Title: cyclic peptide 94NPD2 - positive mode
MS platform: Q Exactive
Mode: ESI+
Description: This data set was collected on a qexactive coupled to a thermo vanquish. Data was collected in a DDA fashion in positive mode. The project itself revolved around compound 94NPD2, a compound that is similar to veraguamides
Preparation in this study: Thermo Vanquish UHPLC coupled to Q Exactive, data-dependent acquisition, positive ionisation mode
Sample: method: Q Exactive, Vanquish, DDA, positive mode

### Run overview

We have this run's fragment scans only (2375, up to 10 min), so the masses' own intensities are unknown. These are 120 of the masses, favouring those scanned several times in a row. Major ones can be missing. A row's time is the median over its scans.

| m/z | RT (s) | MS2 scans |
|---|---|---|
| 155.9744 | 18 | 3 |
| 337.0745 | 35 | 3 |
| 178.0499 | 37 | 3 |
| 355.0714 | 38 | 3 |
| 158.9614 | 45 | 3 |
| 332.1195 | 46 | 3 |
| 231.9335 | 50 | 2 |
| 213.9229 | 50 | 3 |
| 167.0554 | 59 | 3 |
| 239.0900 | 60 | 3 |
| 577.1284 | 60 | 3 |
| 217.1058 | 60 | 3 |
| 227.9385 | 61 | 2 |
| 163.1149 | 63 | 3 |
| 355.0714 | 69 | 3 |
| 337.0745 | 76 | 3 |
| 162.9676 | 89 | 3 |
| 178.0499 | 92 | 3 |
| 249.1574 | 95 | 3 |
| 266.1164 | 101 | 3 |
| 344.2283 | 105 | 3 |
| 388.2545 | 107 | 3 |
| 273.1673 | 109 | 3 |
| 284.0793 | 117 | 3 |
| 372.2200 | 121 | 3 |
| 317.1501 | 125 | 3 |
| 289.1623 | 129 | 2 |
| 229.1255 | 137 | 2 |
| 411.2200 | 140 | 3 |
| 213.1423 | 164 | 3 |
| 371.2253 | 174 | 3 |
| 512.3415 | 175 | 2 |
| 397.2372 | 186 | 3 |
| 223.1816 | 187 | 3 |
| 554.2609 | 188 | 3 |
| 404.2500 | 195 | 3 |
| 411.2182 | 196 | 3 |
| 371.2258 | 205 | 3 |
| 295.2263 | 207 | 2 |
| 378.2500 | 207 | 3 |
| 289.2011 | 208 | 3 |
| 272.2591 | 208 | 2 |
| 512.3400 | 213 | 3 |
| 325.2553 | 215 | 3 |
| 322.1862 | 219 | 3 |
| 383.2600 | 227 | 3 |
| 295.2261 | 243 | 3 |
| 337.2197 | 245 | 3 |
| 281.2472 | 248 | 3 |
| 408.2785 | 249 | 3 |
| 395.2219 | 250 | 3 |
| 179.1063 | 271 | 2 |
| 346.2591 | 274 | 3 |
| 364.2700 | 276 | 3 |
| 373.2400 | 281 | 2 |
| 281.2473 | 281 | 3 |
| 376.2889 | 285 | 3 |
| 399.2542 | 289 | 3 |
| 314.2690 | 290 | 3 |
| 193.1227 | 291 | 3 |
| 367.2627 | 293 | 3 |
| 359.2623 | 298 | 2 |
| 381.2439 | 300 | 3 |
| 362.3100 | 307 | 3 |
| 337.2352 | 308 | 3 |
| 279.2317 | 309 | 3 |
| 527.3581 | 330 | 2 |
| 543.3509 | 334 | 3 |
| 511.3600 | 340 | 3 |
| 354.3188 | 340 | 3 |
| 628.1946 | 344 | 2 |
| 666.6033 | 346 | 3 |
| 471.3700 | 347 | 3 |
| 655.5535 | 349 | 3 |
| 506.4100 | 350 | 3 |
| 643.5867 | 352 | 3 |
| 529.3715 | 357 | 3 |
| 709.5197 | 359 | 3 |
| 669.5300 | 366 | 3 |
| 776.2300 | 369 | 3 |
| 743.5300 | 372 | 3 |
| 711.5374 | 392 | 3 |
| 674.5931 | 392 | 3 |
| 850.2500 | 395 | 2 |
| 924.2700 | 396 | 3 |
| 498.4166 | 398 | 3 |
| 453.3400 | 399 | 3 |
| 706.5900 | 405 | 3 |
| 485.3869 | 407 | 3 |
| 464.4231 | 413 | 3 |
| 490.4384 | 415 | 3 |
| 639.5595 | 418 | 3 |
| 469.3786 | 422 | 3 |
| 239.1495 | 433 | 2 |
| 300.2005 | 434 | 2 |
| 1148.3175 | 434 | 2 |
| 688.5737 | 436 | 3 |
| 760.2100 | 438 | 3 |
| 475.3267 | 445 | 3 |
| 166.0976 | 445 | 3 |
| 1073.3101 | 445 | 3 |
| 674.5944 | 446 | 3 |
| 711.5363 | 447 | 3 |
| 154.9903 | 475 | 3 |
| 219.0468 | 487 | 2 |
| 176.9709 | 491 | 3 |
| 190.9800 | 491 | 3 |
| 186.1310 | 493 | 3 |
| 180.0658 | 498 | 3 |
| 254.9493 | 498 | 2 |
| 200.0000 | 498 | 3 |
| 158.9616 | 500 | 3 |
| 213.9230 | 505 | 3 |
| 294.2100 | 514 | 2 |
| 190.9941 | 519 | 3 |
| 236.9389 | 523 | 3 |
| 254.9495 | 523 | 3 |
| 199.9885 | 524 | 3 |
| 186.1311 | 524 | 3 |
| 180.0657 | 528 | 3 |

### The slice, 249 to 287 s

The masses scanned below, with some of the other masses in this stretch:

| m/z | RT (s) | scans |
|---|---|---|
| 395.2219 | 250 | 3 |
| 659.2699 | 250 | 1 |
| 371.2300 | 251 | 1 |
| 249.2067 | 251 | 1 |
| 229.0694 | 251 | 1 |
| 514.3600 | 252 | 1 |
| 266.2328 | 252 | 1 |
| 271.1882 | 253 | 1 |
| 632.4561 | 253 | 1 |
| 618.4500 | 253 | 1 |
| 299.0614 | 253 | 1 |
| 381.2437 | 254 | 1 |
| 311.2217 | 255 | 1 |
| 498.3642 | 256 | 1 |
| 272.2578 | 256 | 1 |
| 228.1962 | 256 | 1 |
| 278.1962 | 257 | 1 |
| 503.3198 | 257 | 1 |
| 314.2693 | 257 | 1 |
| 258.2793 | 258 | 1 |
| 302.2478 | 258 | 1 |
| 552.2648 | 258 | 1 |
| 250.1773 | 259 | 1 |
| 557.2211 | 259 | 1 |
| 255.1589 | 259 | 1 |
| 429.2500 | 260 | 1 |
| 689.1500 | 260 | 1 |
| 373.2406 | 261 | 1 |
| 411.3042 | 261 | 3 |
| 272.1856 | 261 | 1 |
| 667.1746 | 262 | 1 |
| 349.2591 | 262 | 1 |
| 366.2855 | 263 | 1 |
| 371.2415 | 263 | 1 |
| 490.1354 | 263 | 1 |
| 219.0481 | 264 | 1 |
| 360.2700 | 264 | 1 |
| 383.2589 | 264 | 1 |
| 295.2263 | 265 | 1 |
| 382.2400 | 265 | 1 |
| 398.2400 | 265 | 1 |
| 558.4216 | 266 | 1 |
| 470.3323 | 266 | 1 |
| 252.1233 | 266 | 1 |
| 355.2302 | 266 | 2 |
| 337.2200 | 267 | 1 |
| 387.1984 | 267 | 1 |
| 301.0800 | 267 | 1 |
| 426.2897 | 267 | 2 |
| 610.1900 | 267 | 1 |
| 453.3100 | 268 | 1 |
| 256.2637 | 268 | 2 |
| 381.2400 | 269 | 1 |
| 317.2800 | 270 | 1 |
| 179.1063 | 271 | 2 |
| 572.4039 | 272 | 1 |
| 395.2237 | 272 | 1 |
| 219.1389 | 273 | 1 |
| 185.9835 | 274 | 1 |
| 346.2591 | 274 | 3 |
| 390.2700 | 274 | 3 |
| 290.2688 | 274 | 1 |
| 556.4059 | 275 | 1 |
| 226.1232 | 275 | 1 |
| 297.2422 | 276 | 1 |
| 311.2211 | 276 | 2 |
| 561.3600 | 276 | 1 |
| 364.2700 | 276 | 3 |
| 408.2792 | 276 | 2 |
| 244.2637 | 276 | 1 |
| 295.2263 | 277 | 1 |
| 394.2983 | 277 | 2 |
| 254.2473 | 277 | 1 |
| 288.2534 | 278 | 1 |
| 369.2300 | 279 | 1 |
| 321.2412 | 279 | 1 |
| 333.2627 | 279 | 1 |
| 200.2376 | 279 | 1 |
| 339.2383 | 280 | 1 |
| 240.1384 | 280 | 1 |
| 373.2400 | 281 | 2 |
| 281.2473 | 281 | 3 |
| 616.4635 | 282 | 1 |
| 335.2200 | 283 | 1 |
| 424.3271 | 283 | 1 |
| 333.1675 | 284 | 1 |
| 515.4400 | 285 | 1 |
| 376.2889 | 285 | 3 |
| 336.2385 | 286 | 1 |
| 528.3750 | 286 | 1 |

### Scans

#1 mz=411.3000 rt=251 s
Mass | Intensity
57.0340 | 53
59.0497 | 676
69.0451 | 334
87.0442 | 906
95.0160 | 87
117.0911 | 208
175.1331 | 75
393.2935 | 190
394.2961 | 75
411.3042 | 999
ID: Fragments with one fitting formula: 87.0442 C4H7O2+, 69.0451 C3H5N2+, 59.0497 C3H7O+, 57.0340 C3H5O+. No confident formula. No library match.

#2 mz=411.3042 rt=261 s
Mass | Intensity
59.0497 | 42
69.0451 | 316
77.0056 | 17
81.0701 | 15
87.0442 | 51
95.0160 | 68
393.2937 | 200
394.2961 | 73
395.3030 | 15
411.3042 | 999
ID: Neutral losses: H2O to 393.2937. Fragments with one fitting formula: 87.0442 C4H7O2+, 69.0451 C3H5N2+, 59.0497 C3H7O+. Candidate ion formulas, none certain: C23H43N2O2S+ 0.41. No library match.

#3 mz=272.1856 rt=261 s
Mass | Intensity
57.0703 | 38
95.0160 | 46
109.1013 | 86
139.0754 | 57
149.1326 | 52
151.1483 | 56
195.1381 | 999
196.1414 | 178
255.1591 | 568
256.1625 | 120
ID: Ion C14H26NO4+, likely [M+NH4]+ of C14H22O4; structure open. Estimated probability 0.99.
Possible structures for C14H22O4 [M+NH4]+ (probability): CCC1(C(C)C)OC(=O)C(=C(C)OC(C)=O)C1C 0.17; CC(C)(C)CC(C)(C)C1=CC(=O)OC1CC(=O)O 0.06; CCC1(CC)OC(=O)C(=C(C)OC(C)=O)C1(C)C 0.05; other 0.72
Assigned peaks: 109.1013 C8H13+; 139.0754 C8H11O2+; 149.1326 C11H17+; 151.1483 C11H19+; 195.1381 C12H19O2+; 255.1591 C14H23O4+

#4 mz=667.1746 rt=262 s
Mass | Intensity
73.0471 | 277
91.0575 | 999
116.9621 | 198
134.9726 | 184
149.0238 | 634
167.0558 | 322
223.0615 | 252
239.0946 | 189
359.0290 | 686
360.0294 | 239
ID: Reads as siloxane background ion. Estimated probability 0.95.

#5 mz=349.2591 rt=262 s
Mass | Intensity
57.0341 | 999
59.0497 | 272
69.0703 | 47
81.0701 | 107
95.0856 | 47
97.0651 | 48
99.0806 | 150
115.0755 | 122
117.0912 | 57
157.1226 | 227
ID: Ion formula C18H37O6+; adduct and structure open. Estimated probability 0.99.
Assigned peaks: 57.0341 C3H5O+; 59.0497 C3H7O+; 69.0703 C5H9+; 81.0701 C6H9+; 95.0856 C7H11+; 97.0651 C6H9O+; 99.0806 C6H11O+; 115.0755 C6H11O2+; 117.0912 C6H13O2+; 157.1226 C9H17O2+

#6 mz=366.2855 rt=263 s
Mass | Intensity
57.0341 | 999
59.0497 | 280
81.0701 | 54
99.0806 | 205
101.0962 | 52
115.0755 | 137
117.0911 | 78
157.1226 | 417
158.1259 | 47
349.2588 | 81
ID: Ion C18H40NO6+, likely [M+NH4]+ of C18H36O6; structure open. Estimated probability 0.98.
Possible structures for C18H36O6 [M+NH4]+ (probability): C=CCOCC(C)OCC(C)OCC(C)OCC(C)OCC(C)O 0.38; C=CCOC(C)COC(C)COC(C)COC(C)COC(C)CO 0.17; CC1COC(C)COC(C)COC(C)COC(C)COC(C)CO1 0.16; other 0.29
Assigned peaks: 57.0341 C3H5O+; 59.0497 C3H7O+; 81.0701 C6H9+; 99.0806 C6H11O+; 101.0962 C6H13O+; 115.0755 C6H11O2+; 117.0911 C6H13O2+; 157.1226 C9H17O2+; 349.2588 C18H37O6+

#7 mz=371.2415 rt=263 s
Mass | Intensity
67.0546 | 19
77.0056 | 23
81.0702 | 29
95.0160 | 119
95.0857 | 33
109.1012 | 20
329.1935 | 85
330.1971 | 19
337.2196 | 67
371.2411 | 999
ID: Elutes with scan 6, and together they fit one molecule, C18H36O6, as [M+NH4]+ there and [M+Na]+ here. The ion is then C18H36NaO6+.
Assigned peaks: 67.0546 C5H7+; 81.0702 C6H9+; 95.0857 C7H11+; 109.1012 C8H13+; 329.1935 C15H30NaO6+; 371.2411 precursor

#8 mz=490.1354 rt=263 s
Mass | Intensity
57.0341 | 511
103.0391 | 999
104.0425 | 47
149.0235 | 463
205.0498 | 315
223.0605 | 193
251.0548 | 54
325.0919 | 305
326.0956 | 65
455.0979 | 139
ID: Neutral losses: H2O + NH3 to 455.0979. Fragments with one fitting formula: 103.0391 C4H7O3+, 57.0341 C3H5O+. No confident formula. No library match.

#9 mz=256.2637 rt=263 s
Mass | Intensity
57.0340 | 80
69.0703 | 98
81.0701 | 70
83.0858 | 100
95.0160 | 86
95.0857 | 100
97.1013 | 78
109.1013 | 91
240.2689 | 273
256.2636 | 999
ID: Ion formula C16H34NO+; adduct and structure open. Estimated probability 1.00.
Assigned peaks: 57.0340 C3H5O+; 69.0703 C5H9+; 81.0701 C6H9+; 83.0858 C6H11+; 95.0857 C7H11+; 97.1013 C7H13+; 109.1013 C8H13+; 256.2636 precursor

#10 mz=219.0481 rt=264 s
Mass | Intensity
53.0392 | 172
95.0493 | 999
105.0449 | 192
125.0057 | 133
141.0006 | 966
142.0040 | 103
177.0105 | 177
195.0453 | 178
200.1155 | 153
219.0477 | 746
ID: Tentative composition C12H11O2S+. This spectrum alone may not be enough to confirm it. Estimated probability 0.61.
Possible structures for C12H10O2S [M+H]+ (probability): Diphenylsulfone, O=S(=O)(c1ccccc1)c1ccccc1 0.49; other 0.51
Assigned peaks: 53.0392 C4H5+; 95.0493 C6H7O+; 125.0057 C6H5OS+; 141.0006 C6H5O2S+; 219.0477 precursor

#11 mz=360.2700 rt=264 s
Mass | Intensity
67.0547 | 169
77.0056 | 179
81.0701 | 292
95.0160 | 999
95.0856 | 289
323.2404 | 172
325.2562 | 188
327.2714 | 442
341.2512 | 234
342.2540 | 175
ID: Fragments with one fitting formula: 95.0856 C7H11+, 81.0701 C6H9+, 67.0547 C5H7+. No confident formula. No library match.

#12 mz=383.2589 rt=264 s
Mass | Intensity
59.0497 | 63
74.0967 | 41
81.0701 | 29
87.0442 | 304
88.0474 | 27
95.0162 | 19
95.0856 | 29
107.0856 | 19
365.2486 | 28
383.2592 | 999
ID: The ion is best explained as C25H35O3+.
Assigned peaks: 59.0497 C3H7O+; 81.0701 C6H9+; 87.0442 C4H7O2+; 95.0856 C7H11+; 107.0856 C8H11+; 365.2486 C25H33O2+; 383.2592 precursor

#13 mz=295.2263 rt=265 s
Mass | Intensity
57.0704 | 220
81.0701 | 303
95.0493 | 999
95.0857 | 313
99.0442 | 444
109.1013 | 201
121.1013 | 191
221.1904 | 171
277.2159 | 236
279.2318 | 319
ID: Ion formula C18H31O3+; adduct and structure open. Estimated probability 1.00.
Assigned peaks: 57.0704 C4H9+; 81.0701 C6H9+; 95.0493 C6H7O+; 95.0857 C7H11+; 99.0442 C5H7O2+; 109.1013 C8H13+; 121.1013 C9H13+; 221.1904 C15H25O+; 277.2159 C18H29O2+

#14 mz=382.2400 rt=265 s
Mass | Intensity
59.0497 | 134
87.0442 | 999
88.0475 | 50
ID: Fragments with one fitting formula: 87.0442 C4H7O2+, 59.0497 C3H7O+. Candidate ion formulas, none certain: C21H36NO3S+ 0.20; C24H32NO3+ 0.19. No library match.

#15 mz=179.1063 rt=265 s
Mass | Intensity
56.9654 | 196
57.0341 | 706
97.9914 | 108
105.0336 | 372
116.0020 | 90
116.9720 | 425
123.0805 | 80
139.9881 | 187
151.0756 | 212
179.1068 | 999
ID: Ion C11H15O2+, likely [M+H]+ of C11H14O2; structure open. Estimated probability 0.99.
Assigned peaks: 57.0341 C3H5O+; 105.0336 C7H5O+; 123.0805 C8H11O+; 151.0756 C9H11O2+; 179.1068 precursor

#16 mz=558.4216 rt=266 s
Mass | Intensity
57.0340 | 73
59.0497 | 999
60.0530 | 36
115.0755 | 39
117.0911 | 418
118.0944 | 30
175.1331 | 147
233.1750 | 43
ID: C27H56O10, seen as [M+NH4]+; assigned to PPG (9), CC(O)COC(C)COC(C)COC(C)COC(C)COC(C)COC(C)COC(C)COC(C)CO. Estimated probability 0.97.
Possible structures for C27H56O10 [M+NH4]+ (probability): PPG (9), CC(O)COC(C)COC(C)COC(C)COC(C)COC(C)COC(C)COC(C)COC(C)CO 0.97; other 0.03
Assigned peaks: 57.0340 C3H5O+; 59.0497 C3H7O+; 117.0911 C6H13O2+; 175.1331 C9H19O3+; 233.1750 C12H25O4+

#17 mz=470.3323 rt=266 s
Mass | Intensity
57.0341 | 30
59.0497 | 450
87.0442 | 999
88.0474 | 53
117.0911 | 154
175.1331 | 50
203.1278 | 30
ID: Ion C22H48NO9+, likely [M+NH4]+ of C22H44O9; structure open. Estimated probability 0.91.
Assigned peaks: 59.0497 C3H7O+; 87.0442 C4H7O2+; 117.0911 C6H13O2+; 175.1331 C9H19O3+

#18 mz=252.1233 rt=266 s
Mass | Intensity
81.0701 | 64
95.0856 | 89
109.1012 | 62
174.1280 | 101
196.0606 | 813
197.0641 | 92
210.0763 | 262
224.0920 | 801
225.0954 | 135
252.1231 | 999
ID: Ion C13H18NO4+, likely [M+H]+ of C13H17NO4; structure open. Estimated probability 0.81.
Possible structures for C13H17NO4 [M+H]+ (probability): CCOC(=O)c1cc(C(=O)OCC)c(C)nc1C 0.38; diethyl 5-ethylpyridine-2,3-dicarboxylate, CCOC(=O)c1cc(CC)cnc1C(=O)OCC 0.04; other 0.58
Assigned peaks: 81.0701 C6H9+; 95.0856 C7H11+; 109.1012 C8H13+; 174.1280 C12H16N+; 196.0606 C9H10NO4+; 210.0763 C10H12NO4+; 224.0920 C11H14NO4+; 252.1231 precursor

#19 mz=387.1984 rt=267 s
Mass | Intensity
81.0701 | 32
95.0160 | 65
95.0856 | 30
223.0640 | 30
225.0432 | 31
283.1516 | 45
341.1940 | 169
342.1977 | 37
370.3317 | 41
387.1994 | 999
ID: Neutral losses: CH2O2 to 341.1940. Fragments with one fitting formula: 95.0856 C7H11+, 81.0701 C6H9+. No confident formula. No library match.

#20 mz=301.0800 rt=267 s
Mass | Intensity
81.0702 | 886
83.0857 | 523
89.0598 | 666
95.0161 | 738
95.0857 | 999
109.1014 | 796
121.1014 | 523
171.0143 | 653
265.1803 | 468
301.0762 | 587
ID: Fragments with one fitting formula: 121.1014 C9H13+, 95.0857 C7H11+, 89.0598 C4H9O2+, 83.0857 C6H11+, 81.0702 C6H9+. Possible markers: 89.0598 (polyethylene glycol unit). No confident formula. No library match.

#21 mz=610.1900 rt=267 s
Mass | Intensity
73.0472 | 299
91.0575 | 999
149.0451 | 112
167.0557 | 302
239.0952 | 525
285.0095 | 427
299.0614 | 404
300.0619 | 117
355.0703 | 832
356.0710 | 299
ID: Reads as siloxane background ion. Estimated probability 0.95.

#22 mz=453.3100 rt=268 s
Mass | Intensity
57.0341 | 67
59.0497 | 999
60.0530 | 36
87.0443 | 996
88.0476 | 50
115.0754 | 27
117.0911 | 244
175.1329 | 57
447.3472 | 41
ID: Tentative composition C22H45O9+. Estimated probability 0.54.
Possible structures for C22H44O9 [M+H]+ (probability): CC(O)COC(C)COC(C)COC(C)COC(C)COC(C)COC(C)COC=O (in silico) 0.13; other 0.87
Assigned peaks: 57.0341 C3H5O+; 59.0497 C3H7O+; 87.0443 C4H7O2+; 117.0911 C6H13O2+; 175.1329 C9H19O3+

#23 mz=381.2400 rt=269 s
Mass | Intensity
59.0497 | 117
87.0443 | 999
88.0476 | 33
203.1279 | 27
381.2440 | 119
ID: Fragments with one fitting formula: 87.0443 C4H7O2+, 59.0497 C3H7O+. Candidate ion formulas, none certain: C18H38O6P+ 0.48; C20H33N2O5+ 0.26. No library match.

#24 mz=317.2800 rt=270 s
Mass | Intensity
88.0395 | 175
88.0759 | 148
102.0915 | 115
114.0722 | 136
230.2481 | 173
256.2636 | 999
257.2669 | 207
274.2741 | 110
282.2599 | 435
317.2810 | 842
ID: Neutral losses: HNCO to 274.2741. Fragments with one fitting formula: 88.0759 C4H10NO+, 88.0395 C3H6NO2+. No confident formula. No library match.

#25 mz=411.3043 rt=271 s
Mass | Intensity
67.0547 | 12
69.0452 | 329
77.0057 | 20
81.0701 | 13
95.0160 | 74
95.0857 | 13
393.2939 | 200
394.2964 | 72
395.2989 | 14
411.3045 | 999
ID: Neutral losses: H2O to 393.2939. Fragments with one fitting formula: 69.0452 C3H5N2+. Candidate ion formulas, none certain: C23H43N2O2S+ 0.33. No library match.

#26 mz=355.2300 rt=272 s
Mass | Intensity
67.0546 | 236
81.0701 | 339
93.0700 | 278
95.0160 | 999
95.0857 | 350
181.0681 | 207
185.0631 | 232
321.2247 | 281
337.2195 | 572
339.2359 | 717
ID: Neutral losses: H2O to 337.2195. Candidate ion formulas, none certain: C20H35O3S+ 0.66. Assuming C20H35O3S+: assigned ions: 337.2195 C20H33O2S+, 185.0631 C9H13O2S+, 181.0681 C10H13OS+, 95.0857 C7H11+, 95.0160 C2H7O2S+, 93.0700 C7H9+, 81.0701 C6H9+, 67.0546 C5H7+. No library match. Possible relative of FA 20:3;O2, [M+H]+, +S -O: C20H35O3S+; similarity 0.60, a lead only.

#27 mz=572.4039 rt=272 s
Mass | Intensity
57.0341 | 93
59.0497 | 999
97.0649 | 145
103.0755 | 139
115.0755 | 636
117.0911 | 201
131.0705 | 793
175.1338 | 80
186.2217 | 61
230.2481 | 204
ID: Ion formula C27H58NO11+; adduct and structure open. Estimated probability 1.00.
Assigned peaks: 57.0341 C3H5O+; 59.0497 C3H7O+; 97.0649 C6H9O+; 103.0755 C5H11O2+; 115.0755 C6H11O2+; 117.0911 C6H13O2+; 131.0705 C6H11O3+; 175.1338 C9H19O3+; 186.2217 C12H28N+; 230.2481 C14H32NO+

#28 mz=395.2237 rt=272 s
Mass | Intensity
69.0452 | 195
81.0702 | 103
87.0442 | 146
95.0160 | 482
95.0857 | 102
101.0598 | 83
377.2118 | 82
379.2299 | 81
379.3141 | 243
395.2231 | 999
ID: Neutral losses: H2O to 377.2118. Fragments with one fitting formula: 95.0857 C7H11+, 87.0442 C4H7O2+, 81.0702 C6H9+, 69.0452 C3H5N2+. No confident formula. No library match.

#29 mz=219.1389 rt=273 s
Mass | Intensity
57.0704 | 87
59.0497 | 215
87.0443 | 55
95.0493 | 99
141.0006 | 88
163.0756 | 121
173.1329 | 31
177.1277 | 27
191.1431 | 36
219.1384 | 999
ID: Tentative composition C14H19O2+. Estimated probability 0.71.
Assigned peaks: 57.0704 C4H9+; 59.0497 C3H7O+; 87.0443 C4H7O2+; 95.0493 C6H7O+; 163.0756 C10H11O2+; 173.1329 C13H17+; 177.1277 C12H17O+; 191.1431 C13H19O+; 219.1384 precursor

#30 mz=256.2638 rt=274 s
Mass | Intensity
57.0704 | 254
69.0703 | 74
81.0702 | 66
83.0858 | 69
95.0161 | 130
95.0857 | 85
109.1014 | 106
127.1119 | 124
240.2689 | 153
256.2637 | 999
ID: Ion formula C16H34NO+; adduct and structure open. Estimated probability 1.00.
Assigned peaks: 57.0704 C4H9+; 69.0703 C5H9+; 81.0702 C6H9+; 83.0858 C6H11+; 95.0857 C7H11+; 109.1014 C8H13+; 127.1119 C8H15O+; 256.2637 precursor

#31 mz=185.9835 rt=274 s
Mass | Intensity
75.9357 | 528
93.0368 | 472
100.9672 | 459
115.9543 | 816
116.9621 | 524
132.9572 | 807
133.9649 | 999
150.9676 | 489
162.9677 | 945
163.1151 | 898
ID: Reads as inorganic or metal-containing ion. Estimated probability 0.80.

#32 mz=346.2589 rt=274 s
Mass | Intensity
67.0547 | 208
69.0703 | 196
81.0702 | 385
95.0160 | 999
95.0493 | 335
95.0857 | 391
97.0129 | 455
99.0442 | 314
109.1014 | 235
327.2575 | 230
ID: Ion formula C18H36NO5+; adduct and structure open. This ion alone may not settle the call. Estimated probability 0.94.
Assigned peaks: 67.0547 C5H7+; 69.0703 C5H9+; 81.0702 C6H9+; 95.0493 C6H7O+; 95.0857 C7H11+; 99.0442 C5H7O2+; 109.1014 C8H13+

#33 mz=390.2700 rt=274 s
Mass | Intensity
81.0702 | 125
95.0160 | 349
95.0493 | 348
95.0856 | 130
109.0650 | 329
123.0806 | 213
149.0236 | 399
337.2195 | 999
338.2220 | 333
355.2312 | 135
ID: Neutral losses: H2O + NH3 to 355.2312. Fragments with one fitting formula: 95.0856 C7H11+, 81.0702 C6H9+. Candidate ion formulas, none certain: C20H40NO4S+ 0.15. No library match.

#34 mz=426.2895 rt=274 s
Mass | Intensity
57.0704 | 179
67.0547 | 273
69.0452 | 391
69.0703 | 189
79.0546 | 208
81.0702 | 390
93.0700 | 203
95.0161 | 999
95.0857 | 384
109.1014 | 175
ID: Fragments with one fitting formula: 109.1014 C8H13+, 95.0857 C7H11+, 93.0700 C7H9+, 81.0702 C6H9+, 79.0546 C6H7+, 69.0703 C5H9+, 69.0452 C3H5N2+, 67.0547 C5H7+, 57.0704 C4H9+. No confident formula. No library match.

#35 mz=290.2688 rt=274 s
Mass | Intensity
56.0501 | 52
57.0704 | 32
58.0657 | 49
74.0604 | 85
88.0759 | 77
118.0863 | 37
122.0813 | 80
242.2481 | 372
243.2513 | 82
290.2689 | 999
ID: Ion formula C16H36NO3+; adduct and structure open. Estimated probability 0.99.
Assigned peaks: 56.0501 C3H6N+; 57.0704 C4H9+; 58.0657 C3H8N+; 74.0604 C3H8NO+; 88.0759 C4H10NO+; 118.0863 C5H12NO2+; 122.0813 C4H12NO3+; 242.2481 C15H32NO+; 290.2689 precursor

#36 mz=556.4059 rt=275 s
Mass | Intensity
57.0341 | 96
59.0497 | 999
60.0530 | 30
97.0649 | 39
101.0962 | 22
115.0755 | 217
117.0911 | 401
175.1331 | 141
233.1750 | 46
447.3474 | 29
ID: Ion C27H58NO10+, likely [M+NH4]+ of C27H54O10; structure open. Estimated probability 0.95.
Possible structures for C27H54O10 [M+NH4]+ (probability): CC(O)COC(C)COC(C)COC(C)COC(C)COC(C)COC(C)COC(C)COCC1CO1 (in silico) 0.11; CC(CO)OCC(C)OCC(C)OCC(C)OCC(C)OCC(C)OCC(C)OCC(C)OCC1CO1 (in silico) 0.03; other 0.86
Assigned peaks: 57.0341 C3H5O+; 59.0497 C3H7O+; 115.0755 C6H11O2+; 117.0911 C6H13O2+; 175.1331 C9H19O3+; 233.1750 C12H25O4+

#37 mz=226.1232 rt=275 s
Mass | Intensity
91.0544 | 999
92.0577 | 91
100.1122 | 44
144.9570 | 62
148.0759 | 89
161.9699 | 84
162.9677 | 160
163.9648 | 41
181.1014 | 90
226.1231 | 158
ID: Ion formula C15H16NO+; adduct and structure open. Estimated probability 0.93.
Assigned peaks: 91.0544 C7H7+; 148.0759 C9H10NO+; 181.1014 C14H13+; 226.1231 precursor

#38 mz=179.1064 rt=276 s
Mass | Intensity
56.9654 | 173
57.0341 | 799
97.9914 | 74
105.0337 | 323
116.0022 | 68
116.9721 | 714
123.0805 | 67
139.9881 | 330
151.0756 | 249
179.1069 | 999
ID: Ion C11H15O2+, likely [M+H]+ of C11H14O2; structure open. Estimated probability 0.99.
Assigned peaks: 57.0341 C3H5O+; 105.0337 C7H5O+; 123.0805 C8H11O+; 151.0756 C9H11O2+; 179.1069 precursor

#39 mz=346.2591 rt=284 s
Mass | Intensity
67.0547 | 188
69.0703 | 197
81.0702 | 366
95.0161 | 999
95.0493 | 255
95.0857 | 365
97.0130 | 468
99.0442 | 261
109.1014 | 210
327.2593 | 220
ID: Ion formula C18H36NO5+; adduct and structure open. This ion alone may not settle the call. Estimated probability 0.97.
Assigned peaks: 67.0547 C5H7+; 69.0703 C5H9+; 81.0702 C6H9+; 95.0493 C6H7O+; 95.0857 C7H11+; 99.0442 C5H7O2+; 109.1014 C8H13+

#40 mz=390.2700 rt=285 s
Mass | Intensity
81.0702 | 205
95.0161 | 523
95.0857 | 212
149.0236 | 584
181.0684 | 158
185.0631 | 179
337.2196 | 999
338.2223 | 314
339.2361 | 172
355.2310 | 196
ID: Fragments with one fitting formula: 95.0857 C7H11+, 81.0702 C6H9+. Candidate ion formulas, none certain: C20H40NO4S+ 0.26. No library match.

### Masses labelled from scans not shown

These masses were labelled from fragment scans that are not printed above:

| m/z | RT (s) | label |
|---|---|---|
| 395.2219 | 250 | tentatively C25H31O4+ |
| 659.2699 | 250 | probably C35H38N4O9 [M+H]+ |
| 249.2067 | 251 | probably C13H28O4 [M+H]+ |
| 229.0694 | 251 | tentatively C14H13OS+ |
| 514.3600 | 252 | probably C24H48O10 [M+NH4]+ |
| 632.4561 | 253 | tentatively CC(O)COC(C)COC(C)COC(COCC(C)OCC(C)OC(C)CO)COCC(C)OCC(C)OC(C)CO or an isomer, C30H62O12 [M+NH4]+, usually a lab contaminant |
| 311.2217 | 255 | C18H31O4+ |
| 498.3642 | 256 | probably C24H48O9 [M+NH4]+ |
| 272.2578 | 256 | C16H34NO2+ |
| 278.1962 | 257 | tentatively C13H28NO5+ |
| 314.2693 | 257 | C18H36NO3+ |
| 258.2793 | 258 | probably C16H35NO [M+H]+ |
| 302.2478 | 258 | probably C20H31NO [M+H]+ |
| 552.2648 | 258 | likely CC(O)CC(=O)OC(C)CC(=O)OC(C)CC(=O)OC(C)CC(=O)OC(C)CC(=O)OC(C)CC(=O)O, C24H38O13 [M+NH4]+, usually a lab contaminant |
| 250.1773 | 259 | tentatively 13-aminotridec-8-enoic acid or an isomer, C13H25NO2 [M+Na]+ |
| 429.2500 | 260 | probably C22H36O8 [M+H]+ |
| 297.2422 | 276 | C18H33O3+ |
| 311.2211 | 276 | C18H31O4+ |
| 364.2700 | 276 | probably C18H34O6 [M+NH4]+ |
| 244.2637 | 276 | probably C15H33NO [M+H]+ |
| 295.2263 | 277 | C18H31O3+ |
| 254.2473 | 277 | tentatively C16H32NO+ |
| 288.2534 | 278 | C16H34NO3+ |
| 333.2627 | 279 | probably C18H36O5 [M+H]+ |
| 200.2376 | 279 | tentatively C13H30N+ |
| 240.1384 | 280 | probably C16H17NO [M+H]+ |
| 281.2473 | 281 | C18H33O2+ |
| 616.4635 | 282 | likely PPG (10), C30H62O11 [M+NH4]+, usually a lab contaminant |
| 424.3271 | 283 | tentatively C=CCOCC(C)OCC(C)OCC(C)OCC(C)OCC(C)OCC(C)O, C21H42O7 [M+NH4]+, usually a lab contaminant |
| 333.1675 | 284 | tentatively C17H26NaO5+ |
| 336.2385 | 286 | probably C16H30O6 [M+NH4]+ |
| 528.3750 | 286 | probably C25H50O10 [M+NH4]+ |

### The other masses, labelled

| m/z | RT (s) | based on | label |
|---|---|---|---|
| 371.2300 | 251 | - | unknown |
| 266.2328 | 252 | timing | probably [M+NH4]+ of the molecule that gives 249.2067 (C13H28O4) |
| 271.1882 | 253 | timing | probably [M+Na]+ of the molecule that gives 249.2067 (C13H28O4) |
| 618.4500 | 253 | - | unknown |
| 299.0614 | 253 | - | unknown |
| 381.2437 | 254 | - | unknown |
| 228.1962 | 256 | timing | probably [M+H]+ of the molecule that gives 250.1773 (tentatively 13-aminotridec-8-enoic acid or an isomer) |
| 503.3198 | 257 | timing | probably [M+Na]+ of the molecule that gives 498.3642 (C24H48O9) |
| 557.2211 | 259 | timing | probably [M+Na]+ of the molecule that gives 552.2648 (C24H38O13), usually a lab contaminant |
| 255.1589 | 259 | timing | probably [M+H]+ of the molecule that gives 272.1856 (C14H22O4) |
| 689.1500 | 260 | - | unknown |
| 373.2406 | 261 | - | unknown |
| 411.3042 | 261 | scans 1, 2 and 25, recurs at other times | unknown (perhaps background, or a peak's tail) |
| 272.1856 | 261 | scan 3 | probably C14H22O4 [M+NH4]+ |
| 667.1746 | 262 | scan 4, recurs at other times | probably a siloxane background ion (perhaps background, or a peak's tail) |
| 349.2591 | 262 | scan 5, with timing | probably [M+H]+ of the molecule that gives 366.2855 (C18H36O6) |
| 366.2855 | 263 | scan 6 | probably C18H36O6 [M+NH4]+ |
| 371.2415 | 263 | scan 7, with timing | probably [M+Na]+ of the molecule that gives 366.2855 (C18H36O6) |
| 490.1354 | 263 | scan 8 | unknown |
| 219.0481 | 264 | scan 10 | tentatively C12H11O2S+ |
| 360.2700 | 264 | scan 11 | unknown |
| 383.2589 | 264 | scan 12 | C25H35O3+ |
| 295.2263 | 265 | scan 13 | C18H31O3+ |
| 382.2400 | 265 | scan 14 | unknown |
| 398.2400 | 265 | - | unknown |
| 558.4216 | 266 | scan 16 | PPG (9), C27H56O10 [M+NH4]+, usually a lab contaminant |
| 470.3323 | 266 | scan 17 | probably C22H44O9 [M+NH4]+ |
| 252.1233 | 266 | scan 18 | probably C13H17NO4 [M+H]+ |
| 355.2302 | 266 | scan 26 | unknown |
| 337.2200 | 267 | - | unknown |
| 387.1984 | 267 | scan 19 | unknown |
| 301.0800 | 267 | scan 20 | unknown |
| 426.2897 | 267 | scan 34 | unknown |
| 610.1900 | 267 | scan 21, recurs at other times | probably a siloxane background ion (perhaps background, or a peak's tail) |
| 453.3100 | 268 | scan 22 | tentatively C22H45O9+ |
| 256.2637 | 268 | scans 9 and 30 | C16H34NO+ |
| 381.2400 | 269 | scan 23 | unknown |
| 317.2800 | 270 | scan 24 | unknown |
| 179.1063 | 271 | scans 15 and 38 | probably C11H14O2 [M+H]+ |
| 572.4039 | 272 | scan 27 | C27H58NO11+ |
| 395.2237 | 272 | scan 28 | unknown |
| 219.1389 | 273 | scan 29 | tentatively C14H19O2+ |
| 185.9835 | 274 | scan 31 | probably an inorganic or metal-containing ion |
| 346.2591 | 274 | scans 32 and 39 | probably C18H36NO5+ |
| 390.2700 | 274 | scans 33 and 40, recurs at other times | unknown (perhaps background, or a peak's tail) |
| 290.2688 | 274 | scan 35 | C16H36NO3+ |
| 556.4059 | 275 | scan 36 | probably C27H54O10 [M+NH4]+ |
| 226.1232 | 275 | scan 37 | C15H16NO+ |
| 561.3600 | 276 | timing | probably [M+Na]+ of the molecule that gives 556.4059 (C27H54O10) |
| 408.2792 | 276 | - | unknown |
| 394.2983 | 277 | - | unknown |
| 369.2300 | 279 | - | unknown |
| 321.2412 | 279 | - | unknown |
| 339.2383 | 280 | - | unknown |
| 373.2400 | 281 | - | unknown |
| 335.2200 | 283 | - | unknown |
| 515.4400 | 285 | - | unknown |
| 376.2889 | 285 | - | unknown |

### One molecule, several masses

- At 251 s, 3 masses probably come from one molecule, C13H28O4: 249.2067 [M+H]+, 271.1882 [M+Na]+ and 266.2328 [M+NH4]+.
- At 256 s, 2 masses probably come from one molecule, C24H48O9: 498.3642 [M+NH4]+ and 503.3198 [M+Na]+.
- At 258 s, 2 masses probably come from one molecule, likely CC(O)CC(=O)OC(C)CC(=O)OC(C)CC(=O)OC(C)CC(=O)OC(C)CC(=O)OC(C)CC(=O)O (C24H38O13), usually a lab contaminant: 552.2648 [M+NH4]+ and 557.2211 [M+Na]+.
- At 259 s, 2 masses probably come from one molecule, tentatively 13-aminotridec-8-enoic acid or an isomer (C13H25NO2): 250.1773 [M+Na]+ and 228.1962 [M+H]+.
- At 261 s, 2 masses probably come from one molecule, C14H22O4: 272.1856 [M+NH4]+ and 255.1589 [M+H]+.
- At 263 s, 3 masses probably come from one molecule, C18H36O6: 366.2855 [M+NH4]+, 349.2591 [M+H]+ and 371.2415 [M+Na]+.
- At 275 s, 2 masses probably come from one molecule, C27H54O10: 556.4059 [M+NH4]+ and 561.3600 [M+Na]+.